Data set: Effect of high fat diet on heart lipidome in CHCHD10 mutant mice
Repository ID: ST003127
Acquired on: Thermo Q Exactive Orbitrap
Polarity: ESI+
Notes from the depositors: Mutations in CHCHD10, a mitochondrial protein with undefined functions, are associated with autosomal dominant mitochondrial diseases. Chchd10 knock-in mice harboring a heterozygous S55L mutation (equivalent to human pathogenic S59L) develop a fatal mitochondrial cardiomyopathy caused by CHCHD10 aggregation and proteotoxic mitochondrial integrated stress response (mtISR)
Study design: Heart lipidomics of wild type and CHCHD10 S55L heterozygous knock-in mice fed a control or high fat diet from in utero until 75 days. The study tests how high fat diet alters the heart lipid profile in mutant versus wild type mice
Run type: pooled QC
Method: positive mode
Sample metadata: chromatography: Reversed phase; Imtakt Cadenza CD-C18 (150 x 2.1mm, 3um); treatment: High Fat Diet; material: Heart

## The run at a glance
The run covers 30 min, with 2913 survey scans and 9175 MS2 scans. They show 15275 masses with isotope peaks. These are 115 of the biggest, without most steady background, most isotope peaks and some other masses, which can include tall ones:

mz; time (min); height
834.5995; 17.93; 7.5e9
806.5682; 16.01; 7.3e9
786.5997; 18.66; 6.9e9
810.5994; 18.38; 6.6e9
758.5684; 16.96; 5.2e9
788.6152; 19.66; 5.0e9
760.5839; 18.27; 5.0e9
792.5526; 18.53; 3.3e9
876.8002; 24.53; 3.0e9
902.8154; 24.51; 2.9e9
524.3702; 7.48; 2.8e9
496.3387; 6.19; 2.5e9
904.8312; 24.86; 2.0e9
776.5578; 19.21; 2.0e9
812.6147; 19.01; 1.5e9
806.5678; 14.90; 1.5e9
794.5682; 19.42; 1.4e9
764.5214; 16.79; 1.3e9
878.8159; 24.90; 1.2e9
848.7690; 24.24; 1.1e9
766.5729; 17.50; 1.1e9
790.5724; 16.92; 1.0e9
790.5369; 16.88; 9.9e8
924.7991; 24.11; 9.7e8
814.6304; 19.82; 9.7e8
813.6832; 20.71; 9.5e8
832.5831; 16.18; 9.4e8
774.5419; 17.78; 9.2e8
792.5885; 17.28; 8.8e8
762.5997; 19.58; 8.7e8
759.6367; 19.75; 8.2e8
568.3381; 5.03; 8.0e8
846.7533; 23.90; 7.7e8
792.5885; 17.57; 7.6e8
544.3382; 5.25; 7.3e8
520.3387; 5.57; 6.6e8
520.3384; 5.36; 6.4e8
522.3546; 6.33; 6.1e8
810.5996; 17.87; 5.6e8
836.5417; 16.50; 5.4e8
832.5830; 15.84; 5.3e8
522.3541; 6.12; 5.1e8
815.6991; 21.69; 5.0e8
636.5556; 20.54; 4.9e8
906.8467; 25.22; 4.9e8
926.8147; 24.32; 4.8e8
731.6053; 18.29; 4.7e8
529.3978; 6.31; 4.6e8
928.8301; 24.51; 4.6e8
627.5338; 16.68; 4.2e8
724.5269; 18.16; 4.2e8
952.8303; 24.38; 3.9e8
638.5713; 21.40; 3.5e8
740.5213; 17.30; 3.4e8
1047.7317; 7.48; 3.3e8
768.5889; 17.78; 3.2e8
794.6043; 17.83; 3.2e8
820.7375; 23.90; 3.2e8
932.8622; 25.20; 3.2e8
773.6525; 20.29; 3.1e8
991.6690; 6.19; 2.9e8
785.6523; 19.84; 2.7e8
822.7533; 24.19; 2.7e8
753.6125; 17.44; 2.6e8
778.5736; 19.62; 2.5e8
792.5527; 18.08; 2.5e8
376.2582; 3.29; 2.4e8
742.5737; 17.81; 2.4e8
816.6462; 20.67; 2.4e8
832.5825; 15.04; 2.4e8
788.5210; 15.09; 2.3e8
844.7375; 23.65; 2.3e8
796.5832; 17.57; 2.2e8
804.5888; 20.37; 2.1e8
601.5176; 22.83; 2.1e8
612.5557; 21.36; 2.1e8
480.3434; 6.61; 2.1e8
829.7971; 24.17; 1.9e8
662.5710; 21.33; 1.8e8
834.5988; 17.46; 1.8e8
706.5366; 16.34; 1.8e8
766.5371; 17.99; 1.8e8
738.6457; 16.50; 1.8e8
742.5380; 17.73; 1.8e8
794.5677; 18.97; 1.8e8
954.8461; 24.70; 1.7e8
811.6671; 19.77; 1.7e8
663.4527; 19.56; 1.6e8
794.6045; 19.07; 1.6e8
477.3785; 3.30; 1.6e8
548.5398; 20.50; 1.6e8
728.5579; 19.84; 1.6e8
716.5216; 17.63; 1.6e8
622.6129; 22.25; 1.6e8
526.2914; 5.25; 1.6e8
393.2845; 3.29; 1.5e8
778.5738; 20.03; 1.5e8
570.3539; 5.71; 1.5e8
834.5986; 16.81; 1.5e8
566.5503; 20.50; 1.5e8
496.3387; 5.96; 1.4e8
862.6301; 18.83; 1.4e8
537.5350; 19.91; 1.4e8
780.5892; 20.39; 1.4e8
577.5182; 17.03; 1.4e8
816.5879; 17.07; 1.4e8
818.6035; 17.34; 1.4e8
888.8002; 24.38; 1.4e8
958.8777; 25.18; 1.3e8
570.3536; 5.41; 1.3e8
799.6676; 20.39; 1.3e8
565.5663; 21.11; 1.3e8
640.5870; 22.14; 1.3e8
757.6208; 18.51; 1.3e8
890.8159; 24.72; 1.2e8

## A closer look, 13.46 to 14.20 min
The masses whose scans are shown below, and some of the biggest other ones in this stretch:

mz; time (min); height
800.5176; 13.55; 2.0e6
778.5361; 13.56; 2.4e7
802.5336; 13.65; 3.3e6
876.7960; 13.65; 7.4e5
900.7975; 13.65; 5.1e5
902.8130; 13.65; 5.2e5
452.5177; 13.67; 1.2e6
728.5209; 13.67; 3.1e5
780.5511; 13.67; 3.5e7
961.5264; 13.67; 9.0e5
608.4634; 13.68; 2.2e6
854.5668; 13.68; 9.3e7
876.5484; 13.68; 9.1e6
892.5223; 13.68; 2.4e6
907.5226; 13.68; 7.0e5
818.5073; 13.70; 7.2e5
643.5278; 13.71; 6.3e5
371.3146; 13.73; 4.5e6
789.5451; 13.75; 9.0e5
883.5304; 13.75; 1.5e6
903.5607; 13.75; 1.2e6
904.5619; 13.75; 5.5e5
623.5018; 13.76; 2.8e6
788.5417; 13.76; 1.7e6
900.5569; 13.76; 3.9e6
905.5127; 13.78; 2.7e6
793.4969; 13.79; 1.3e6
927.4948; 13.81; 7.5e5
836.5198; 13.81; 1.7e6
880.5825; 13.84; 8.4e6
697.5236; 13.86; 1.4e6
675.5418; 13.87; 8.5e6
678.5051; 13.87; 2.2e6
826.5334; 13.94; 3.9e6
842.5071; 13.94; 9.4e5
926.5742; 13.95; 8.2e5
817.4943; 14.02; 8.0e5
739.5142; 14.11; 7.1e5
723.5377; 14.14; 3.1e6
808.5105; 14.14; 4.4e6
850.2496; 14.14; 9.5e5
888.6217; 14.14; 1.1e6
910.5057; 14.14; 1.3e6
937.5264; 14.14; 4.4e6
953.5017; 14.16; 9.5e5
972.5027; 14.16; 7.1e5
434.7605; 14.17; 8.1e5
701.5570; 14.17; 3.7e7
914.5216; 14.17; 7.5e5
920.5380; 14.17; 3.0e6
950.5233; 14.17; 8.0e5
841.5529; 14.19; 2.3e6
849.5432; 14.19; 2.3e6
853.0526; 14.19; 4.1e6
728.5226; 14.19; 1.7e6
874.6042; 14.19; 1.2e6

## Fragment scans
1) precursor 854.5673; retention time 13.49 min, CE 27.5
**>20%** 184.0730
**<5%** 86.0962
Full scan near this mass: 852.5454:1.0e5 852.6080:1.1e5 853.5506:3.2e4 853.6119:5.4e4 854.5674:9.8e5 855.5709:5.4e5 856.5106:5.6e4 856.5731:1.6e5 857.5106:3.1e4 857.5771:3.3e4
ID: [M+H]+ of PC 42:10, C50H80NO8P. (p = 0.98)

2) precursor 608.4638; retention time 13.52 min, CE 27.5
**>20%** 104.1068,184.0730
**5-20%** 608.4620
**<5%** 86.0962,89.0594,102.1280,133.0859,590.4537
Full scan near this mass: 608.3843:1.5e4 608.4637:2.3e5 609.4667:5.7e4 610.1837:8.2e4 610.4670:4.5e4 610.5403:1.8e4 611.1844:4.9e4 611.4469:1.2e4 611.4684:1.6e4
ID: LPC 24:0, C32H66NO7P, [M+H]+; lysophosphatidylcholine by its class-specific fragments. The spectrum gives chain length, not branching or attachment site.
Assigned peaks:
- 608.4620 = precursor
- 104.1068 = C5H14NO+

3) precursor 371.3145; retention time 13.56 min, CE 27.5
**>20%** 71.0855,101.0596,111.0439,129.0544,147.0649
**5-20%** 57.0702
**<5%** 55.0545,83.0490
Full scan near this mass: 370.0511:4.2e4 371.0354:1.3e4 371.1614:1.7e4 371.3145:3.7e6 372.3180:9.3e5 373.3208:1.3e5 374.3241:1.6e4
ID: Level 2: Di(2-ethylhexyl) adipate | C22H42O4 | [M+H]+ | CCCCC(CC)COC(=O)CCCCC(=O)OCC(CC)CCCC.
Assigned peaks:
- 147.0649 = C6H11O4+
- 129.0544 = C6H9O3+
- 111.0439 = C6H7O2+
- 101.0596 = C5H9O2+
- 71.0855 = C5H11+
- 57.0702 = C4H9+
- 55.0545 = C4H7+

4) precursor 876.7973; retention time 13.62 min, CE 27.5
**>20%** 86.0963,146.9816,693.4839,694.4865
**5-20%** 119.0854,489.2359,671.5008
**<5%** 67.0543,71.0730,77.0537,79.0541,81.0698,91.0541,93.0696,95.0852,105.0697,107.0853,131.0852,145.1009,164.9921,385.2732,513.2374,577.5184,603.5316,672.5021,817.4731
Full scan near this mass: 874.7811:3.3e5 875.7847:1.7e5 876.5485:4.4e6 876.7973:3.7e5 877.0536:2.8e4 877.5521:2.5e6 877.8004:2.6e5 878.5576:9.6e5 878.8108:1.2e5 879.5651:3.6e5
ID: By mass alone: 119.0854 C9H11+, 86.0963 C5H12N+. The spectrum may be mixed.

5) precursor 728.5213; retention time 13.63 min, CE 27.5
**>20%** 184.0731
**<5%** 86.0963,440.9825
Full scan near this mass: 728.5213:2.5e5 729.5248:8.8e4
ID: PC 32:3, C40H74NO8P, [M+H]+; phosphatidylcholine by its class-specific fragments.

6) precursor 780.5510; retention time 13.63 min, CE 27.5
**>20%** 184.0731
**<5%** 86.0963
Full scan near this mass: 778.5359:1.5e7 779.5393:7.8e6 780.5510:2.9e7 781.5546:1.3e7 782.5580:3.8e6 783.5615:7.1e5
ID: Ion C44H79NO8P+, likely [M+H]+ of C44H78NO8P; structure open. (p = 1.00) Class: Glycerophospholipids.

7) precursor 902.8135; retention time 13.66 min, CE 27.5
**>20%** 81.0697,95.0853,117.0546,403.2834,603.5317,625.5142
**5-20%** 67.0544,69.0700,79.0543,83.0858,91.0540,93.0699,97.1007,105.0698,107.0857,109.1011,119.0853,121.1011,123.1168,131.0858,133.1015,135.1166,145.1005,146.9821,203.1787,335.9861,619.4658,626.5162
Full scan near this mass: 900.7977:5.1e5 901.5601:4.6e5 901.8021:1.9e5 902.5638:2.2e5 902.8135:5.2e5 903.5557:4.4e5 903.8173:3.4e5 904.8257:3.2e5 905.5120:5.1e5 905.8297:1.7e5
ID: Ion formula probably C57H108NO6+. (p = 0.74) The spectrum may be mixed.
Assigned peaks:
- 603.5317 = C39H71O4+
- 403.2834 = C25H39O4+
- 203.1787 = C15H23+
- 145.1005 = C11H13+
- 135.1166 = C10H15+
- 133.1015 = C10H13+
- 131.0858 = C10H11+
- 123.1168 = C9H15+
- 121.1011 = C9H13+
- 119.0853 = C9H11+
- 117.0546 = C5H9O3+
- 109.1011 = C8H13+
- 107.0857 = C8H11+
- 105.0698 = C8H9+
- 97.1007 = C7H13+
- 95.0853 = C7H11+
- 93.0699 = C7H9+
- 91.0540 = C7H7+
- 83.0858 = C6H11+
- 81.0697 = C6H9+
- 79.0543 = C6H7+
- 69.0700 = C5H9+
- 67.0544 = C5H7+

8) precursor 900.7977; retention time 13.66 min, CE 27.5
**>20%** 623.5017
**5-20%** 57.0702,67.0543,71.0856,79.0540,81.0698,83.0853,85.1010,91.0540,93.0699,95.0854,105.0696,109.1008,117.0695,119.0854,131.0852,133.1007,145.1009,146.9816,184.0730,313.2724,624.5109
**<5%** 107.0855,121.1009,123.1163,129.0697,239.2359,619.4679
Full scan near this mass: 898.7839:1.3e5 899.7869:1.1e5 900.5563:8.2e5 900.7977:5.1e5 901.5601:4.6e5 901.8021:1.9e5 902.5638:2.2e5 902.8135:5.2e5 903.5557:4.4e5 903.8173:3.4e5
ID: By mass alone: 145.1009 C11H13+, 133.1007 C10H13+, 131.0852 C10H11+, 119.0854 C9H11+, 117.0695 C9H9+, 109.1008 C8H13+, 105.0696 C8H9+, 95.0854 C7H11+, 93.0699 C7H9+, 91.0540 C7H7+, 85.1010 C6H13+, 83.0853 C6H11+, 81.0698 C6H9+, 79.0540 C6H7+, 71.0856 C5H11+, 67.0543 C5H7+, 57.0702 C4H9+. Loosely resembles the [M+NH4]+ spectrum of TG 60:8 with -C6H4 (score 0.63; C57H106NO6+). The spectrum may be mixed.

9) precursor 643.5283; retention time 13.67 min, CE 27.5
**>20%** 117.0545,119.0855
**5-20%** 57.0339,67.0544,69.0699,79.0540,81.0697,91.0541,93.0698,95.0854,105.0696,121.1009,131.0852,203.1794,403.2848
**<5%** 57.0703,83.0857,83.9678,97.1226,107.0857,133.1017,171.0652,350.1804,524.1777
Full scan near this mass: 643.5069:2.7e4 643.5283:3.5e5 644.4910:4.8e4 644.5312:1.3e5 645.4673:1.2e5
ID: The ion is C41H71O5+. (p = 0.97).
Assigned peaks:
- 403.2848 = C25H39O4+
- 203.1794 = C15H23+
- 171.0652 = C8H11O4+
- 133.1017 = C10H13+
- 131.0852 = C10H11+
- 121.1009 = C9H13+
- 119.0855 = C9H11+
- 117.0545 = C5H9O3+
- 107.0857 = C8H11+
- 105.0696 = C8H9+
- 95.0854 = C7H11+
- 93.0698 = C7H9+
- 91.0541 = C7H7+
- 83.0857 = C6H11+
- 81.0697 = C6H9+
- 79.0540 = C6H7+
- 69.0699 = C5H9+
- 67.0544 = C5H7+
- 57.0339 = C3H5O+

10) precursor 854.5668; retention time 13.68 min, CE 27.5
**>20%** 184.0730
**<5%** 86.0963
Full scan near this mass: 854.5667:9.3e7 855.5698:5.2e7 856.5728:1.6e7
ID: [M+H]+ of PC 42:10, C50H80NO8P. (p = 0.98).
Assigned peaks:
- 86.0963 = C5H12N+

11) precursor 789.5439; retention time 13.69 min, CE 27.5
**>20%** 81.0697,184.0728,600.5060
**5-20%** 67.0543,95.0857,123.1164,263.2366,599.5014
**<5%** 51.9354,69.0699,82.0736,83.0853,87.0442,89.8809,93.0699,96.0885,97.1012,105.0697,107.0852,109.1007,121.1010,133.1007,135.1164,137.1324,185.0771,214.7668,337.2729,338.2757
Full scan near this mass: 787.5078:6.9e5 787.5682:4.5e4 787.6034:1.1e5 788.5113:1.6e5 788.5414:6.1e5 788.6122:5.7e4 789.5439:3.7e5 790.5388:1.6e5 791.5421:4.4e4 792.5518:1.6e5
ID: Ion formula probably C42H79NO10P+. (p = 0.84) Class: Glycerophospholipids. What was isolated is the M+1 isotope of that ion.

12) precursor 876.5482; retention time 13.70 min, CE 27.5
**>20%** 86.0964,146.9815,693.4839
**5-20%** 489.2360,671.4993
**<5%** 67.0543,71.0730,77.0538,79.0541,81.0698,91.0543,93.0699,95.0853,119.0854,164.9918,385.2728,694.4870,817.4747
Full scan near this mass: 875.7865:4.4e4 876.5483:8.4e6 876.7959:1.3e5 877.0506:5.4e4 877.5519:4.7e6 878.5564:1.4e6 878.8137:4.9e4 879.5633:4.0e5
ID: This mass peaks at the same time as that of scan 1, and together they fit one molecule, C50H80NO8P, as [M+H]+ there and [M+Na]+ here. The ion is then C50H80NNaO8P+.
Assigned peaks:
- 817.4747 = C47H71NaO8P+ loss of C3H9N
- 489.2360 = C25H39NaO6P+
- 146.9815 = C2H5NaO4P+
- 86.0964 = C5H12N+

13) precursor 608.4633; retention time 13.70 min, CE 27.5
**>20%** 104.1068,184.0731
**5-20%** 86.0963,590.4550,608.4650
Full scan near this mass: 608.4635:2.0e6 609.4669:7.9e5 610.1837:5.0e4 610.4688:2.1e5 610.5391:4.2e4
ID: Level 3: LPC 24:0 | C32H66NO7P | [M+H]+.
Assigned peaks:
- 608.4650 = precursor
- 590.4550 = C32H65NO6P+ loss of H2O
- 104.1068 = C5H14NO+
- 86.0963 = C5H12N+

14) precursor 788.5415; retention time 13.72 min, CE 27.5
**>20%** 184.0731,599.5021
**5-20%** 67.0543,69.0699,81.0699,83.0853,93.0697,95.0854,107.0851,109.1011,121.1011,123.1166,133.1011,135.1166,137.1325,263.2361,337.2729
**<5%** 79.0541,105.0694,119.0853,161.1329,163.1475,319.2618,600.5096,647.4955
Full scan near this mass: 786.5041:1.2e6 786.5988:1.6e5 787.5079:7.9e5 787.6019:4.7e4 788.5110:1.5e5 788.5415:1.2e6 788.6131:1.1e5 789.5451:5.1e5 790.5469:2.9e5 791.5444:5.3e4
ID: Lipid: PG 36:4 (C42H75O10P, [M+NH4]+).
Assigned peaks:
- 599.5021 = C39H67O4+
- 337.2729 = C21H37O3+
- 263.2361 = C18H31O+
- 137.1325 = C10H17+
- 135.1166 = C10H15+
- 133.1011 = C10H13+
- 123.1166 = C9H15+
- 121.1011 = C9H13+
- 109.1011 = C8H13+
- 107.0851 = C8H11+
- 95.0854 = C7H11+
- 93.0697 = C7H9+
- 83.0853 = C6H11+
- 81.0699 = C6H9+
- 79.0541 = C6H7+
- 69.0699 = C5H9+
- 67.0543 = C5H7+

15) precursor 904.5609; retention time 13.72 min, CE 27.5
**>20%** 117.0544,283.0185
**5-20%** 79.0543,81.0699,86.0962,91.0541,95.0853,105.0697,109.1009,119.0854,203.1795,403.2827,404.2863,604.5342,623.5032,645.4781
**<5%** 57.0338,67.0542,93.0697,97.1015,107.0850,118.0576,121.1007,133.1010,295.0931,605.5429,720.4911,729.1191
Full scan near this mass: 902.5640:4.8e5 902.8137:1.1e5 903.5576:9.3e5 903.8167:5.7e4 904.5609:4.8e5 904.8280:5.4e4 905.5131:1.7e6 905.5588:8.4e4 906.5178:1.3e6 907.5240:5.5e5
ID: By mass alone: 119.0854 C9H11+, 117.0544 C5H9O3+, 109.1009 C8H13+, 105.0697 C8H9+, 95.0853 C7H11+, 91.0541 C7H7+, 86.0962 C5H12N+, 81.0699 C6H9+, 79.0543 C6H7+.

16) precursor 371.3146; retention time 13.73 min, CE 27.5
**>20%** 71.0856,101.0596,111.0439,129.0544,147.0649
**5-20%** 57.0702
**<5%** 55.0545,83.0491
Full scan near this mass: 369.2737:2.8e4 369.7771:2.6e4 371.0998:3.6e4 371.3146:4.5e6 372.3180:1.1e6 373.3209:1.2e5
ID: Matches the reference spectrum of Di(2-ethylhexyl) adipate. Formula C22H42O4, ion [M+H]+, structure CCCCC(CC)COC(=O)CCCCC(=O)OCC(CC)CCCC.
Assigned peaks:
- 147.0649 = C6H11O4+
- 129.0544 = C6H9O3+
- 111.0439 = C6H7O2+
- 101.0596 = C5H9O2+
- 71.0856 = C5H11+
- 57.0702 = C4H9+
- 55.0545 = C4H7+

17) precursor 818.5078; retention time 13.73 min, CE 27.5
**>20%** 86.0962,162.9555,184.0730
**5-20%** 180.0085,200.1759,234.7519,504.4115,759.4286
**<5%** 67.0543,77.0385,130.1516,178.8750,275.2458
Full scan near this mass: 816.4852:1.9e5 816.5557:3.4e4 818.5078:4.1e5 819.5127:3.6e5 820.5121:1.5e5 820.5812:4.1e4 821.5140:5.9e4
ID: Elutes with scan 6, and together they fit one molecule, C44H78NO8P, as [M+H]+ there and [M+K]+ here. Probably PC 36:5, C44H78NO8P, as [M+K]+. Another ion of the same compound would help confirm this. (p = 0.84).
Assigned peaks:
- 162.9555 = C2H5KO4P+
- 86.0962 = C5H12N+
- 67.0543 = C5H7+

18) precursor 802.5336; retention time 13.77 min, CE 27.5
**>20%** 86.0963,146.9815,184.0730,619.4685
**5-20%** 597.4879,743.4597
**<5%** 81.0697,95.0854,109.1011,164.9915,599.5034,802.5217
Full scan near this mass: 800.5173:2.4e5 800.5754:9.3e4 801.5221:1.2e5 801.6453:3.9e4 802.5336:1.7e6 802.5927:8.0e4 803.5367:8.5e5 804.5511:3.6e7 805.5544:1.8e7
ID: Comes out with scan 17, and together they fit one molecule, C44H78NO8P, as [M+K]+ there and [M+Na]+ here. So this ion is probably C44H78NNaO8P+.
Assigned peaks:
- 743.4597 = C41H69NaO8P+ loss of C3H9N
- 597.4879 = C39H65O4+
- 146.9815 = C2H5NaO4P+
- 86.0963 = C5H12N+

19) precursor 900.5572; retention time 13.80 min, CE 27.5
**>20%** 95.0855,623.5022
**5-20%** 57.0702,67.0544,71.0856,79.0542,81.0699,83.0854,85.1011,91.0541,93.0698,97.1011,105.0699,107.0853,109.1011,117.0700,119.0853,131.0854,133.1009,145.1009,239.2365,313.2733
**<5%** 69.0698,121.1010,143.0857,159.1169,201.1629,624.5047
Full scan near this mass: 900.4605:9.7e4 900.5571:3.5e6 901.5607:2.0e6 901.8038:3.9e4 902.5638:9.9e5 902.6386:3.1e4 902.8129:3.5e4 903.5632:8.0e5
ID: [M+NH4]+ of PI 38:6, C47H79O13P (rule-based lipid annotation).
Assigned peaks:
- 313.2733 = C19H37O3+
- 239.2365 = C16H31O+
- 201.1629 = C15H21+
- 159.1169 = C12H15+
- 145.1009 = C11H13+
- 143.0857 = C11H11+
- 133.1009 = C10H13+
- 131.0854 = C10H11+
- 121.1010 = C9H13+
- 119.0853 = C9H11+
- 117.0700 = C9H9+
- 109.1011 = C8H13+
- 107.0853 = C8H11+
- 105.0699 = C8H9+
- 97.1011 = C7H13+
- 95.0855 = C7H11+
- 93.0698 = C7H9+
- 91.0541 = C7H7+
- 85.1011 = C6H13+
- 83.0854 = C6H11+
- 81.0699 = C6H9+
- 79.0542 = C6H7+
- 71.0856 = C5H11+
- 69.0698 = C5H9+
- 67.0544 = C5H7+
- 57.0702 = C4H9+

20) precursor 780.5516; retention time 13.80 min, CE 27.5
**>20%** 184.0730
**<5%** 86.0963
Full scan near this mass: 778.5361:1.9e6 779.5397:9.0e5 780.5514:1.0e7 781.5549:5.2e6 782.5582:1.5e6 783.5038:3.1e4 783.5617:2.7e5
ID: Elutes with scan 17, and together they fit one molecule, C44H78NO8P, as [M+K]+ there and [M+H]+ here. So this ion is probably C44H79NO8P+.

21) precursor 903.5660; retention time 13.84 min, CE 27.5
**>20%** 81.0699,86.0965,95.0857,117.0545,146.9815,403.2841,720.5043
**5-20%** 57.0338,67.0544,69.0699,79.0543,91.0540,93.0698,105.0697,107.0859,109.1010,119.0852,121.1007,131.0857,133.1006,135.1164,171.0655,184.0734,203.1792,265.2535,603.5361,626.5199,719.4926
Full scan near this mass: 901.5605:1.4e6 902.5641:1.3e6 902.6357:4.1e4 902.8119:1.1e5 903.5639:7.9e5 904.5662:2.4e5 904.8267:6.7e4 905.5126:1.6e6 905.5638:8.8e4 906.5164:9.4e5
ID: By mass alone: 135.1164 C10H15+, 133.1006 C10H13+, 131.0857 C10H11+, 121.1007 C9H13+, 119.0852 C9H11+, 117.0545 C5H9O3+, 109.1010 C8H13+, 107.0859 C8H11+, 105.0697 C8H9+, 95.0857 C7H11+, 93.0698 C7H9+, 91.0540 C7H7+, 86.0965 C5H12N+, 81.0699 C6H9+, 79.0543 C6H7+, 69.0699 C5H9+, 67.0544 C5H7+, 57.0338 C3H5O+.

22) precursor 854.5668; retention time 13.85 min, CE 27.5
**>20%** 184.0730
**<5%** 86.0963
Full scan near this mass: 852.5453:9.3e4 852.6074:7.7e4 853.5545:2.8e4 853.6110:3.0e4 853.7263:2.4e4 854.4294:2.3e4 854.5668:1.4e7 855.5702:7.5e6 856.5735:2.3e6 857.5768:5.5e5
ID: [M+H]+ of PC 42:10, C50H80NO8P. (p = 0.98).
Assigned peaks:
- 86.0963 = C5H12N+

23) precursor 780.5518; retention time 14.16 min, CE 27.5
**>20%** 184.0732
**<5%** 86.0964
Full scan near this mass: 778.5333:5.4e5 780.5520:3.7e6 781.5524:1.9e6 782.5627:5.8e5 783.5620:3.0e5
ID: This mass peaks at the same time as that of scan 17, and together they fit one molecule, C44H78NO8P, as [M+K]+ there and [M+H]+ here. The ion is then C44H79NO8P+.

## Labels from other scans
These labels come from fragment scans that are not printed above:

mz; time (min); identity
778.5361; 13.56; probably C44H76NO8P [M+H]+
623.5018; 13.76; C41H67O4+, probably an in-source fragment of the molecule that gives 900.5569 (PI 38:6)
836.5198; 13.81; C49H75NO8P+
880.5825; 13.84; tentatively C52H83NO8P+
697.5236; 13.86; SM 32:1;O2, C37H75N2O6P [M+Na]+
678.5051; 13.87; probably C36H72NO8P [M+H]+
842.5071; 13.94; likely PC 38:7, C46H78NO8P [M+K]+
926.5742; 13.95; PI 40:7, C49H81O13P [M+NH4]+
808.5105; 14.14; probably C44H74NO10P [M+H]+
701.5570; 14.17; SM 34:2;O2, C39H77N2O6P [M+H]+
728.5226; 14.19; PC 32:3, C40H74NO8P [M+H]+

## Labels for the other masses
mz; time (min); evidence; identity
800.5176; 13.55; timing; probably [M+Na]+ of the molecule that gives 778.5361 (C44H76NO8P)
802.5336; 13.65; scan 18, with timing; probably [M+Na]+ of the molecule that gives 818.5073 (likely PC 36:5)
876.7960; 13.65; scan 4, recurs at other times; unassigned (perhaps background, or a peak's tail)
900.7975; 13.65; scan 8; unassigned
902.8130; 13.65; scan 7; tentatively C57H108NO6+ (the spectrum may be mixed)
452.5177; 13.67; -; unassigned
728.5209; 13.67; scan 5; PC 32:3, C40H74NO8P [M+H]+
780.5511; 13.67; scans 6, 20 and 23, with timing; probably [M+H]+ of the molecule that gives 818.5073 (likely PC 36:5)
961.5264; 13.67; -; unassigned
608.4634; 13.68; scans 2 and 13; LPC 24:0, C32H66NO7P [M+H]+
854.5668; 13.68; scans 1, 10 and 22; PC 42:10, C50H80NO8P [M+H]+
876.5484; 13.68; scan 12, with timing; probably [M+Na]+ of the molecule that gives 854.5668 (PC 42:10)
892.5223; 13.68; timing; probably [M+K]+ of the molecule that gives 854.5668 (PC 42:10)
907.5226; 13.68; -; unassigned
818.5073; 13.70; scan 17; likely PC 36:5, C44H78NO8P [M+K]+
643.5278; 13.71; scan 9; C41H71O5+
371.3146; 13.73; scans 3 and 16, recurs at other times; putatively Di(2-ethylhexyl) adipate, C22H42O4 [M+H]+, usually a lab contaminant (perhaps background, or a peak's tail)
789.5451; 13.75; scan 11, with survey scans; probably an isotope peak of 788.5417
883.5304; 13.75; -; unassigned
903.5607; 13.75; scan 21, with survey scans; probably an isotope peak of 900.5569
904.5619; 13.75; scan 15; unassigned
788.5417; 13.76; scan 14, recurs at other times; PG 36:4 or its isomer BMP, C42H75O10P [M+NH4]+ (perhaps background, or a peak's tail)
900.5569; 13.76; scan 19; PI 38:6, C47H79O13P [M+NH4]+
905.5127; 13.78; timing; probably [M+Na]+ of the molecule that gives 900.5569 (PI 38:6)
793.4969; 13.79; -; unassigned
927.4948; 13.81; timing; probably [M+2Na-H]+ of the molecule that gives 900.5569 (PI 38:6)
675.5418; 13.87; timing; probably [M+H]+ of the molecule that gives 697.5236 (SM 32:1;O2)
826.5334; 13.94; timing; probably [M+Na]+ of the molecule that gives 842.5071 (likely PC 38:7)
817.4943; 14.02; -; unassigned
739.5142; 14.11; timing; probably [M+K]+ of the molecule that gives 701.5570 (SM 34:2;O2)
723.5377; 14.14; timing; probably [M+Na]+ of the molecule that gives 701.5570 (SM 34:2;O2)
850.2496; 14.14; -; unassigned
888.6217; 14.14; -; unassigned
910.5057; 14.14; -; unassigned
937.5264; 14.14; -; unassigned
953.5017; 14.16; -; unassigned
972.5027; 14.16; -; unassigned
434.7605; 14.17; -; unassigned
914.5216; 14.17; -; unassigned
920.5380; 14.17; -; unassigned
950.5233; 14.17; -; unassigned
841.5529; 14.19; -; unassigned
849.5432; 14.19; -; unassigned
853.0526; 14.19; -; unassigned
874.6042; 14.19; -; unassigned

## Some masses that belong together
- At 13.56 min, 2 masses probably come from one molecule, C44H76NO8P: 778.5361 [M+H]+ and 800.5176 [M+Na]+.
- At 13.68 min, 3 masses probably come from one molecule, PC 42:10 (C50H80NO8P): 854.5668 [M+H]+, 876.5484 [M+Na]+ and 892.5223 [M+K]+.
- At 13.70 min, 3 masses probably come from one molecule, likely PC 36:5 (C44H78NO8P): 818.5073 [M+K]+, 780.5511 [M+H]+ and 802.5336 [M+Na]+.
- At 13.76 min, 4 masses probably come from one molecule, PI 38:6 (C47H79O13P): 900.5569 [M+NH4]+, 905.5127 [M+Na]+, 927.4948 [M+2Na-H]+ and 623.5018 fragment.
- At 13.86 min, 2 masses probably come from one molecule, SM 32:1;O2 (C37H75N2O6P): 697.5236 [M+Na]+ and 675.5418 [M+H]+.
- At 13.94 min, 2 masses probably come from one molecule, likely PC 38:7 (C46H78NO8P): 842.5071 [M+K]+ and 826.5334 [M+Na]+.
- At 14.17 min, 3 masses probably come from one molecule, SM 34:2;O2 (C39H77N2O6P): 701.5570 [M+H]+, 723.5377 [M+Na]+ and 739.5142 [M+K]+.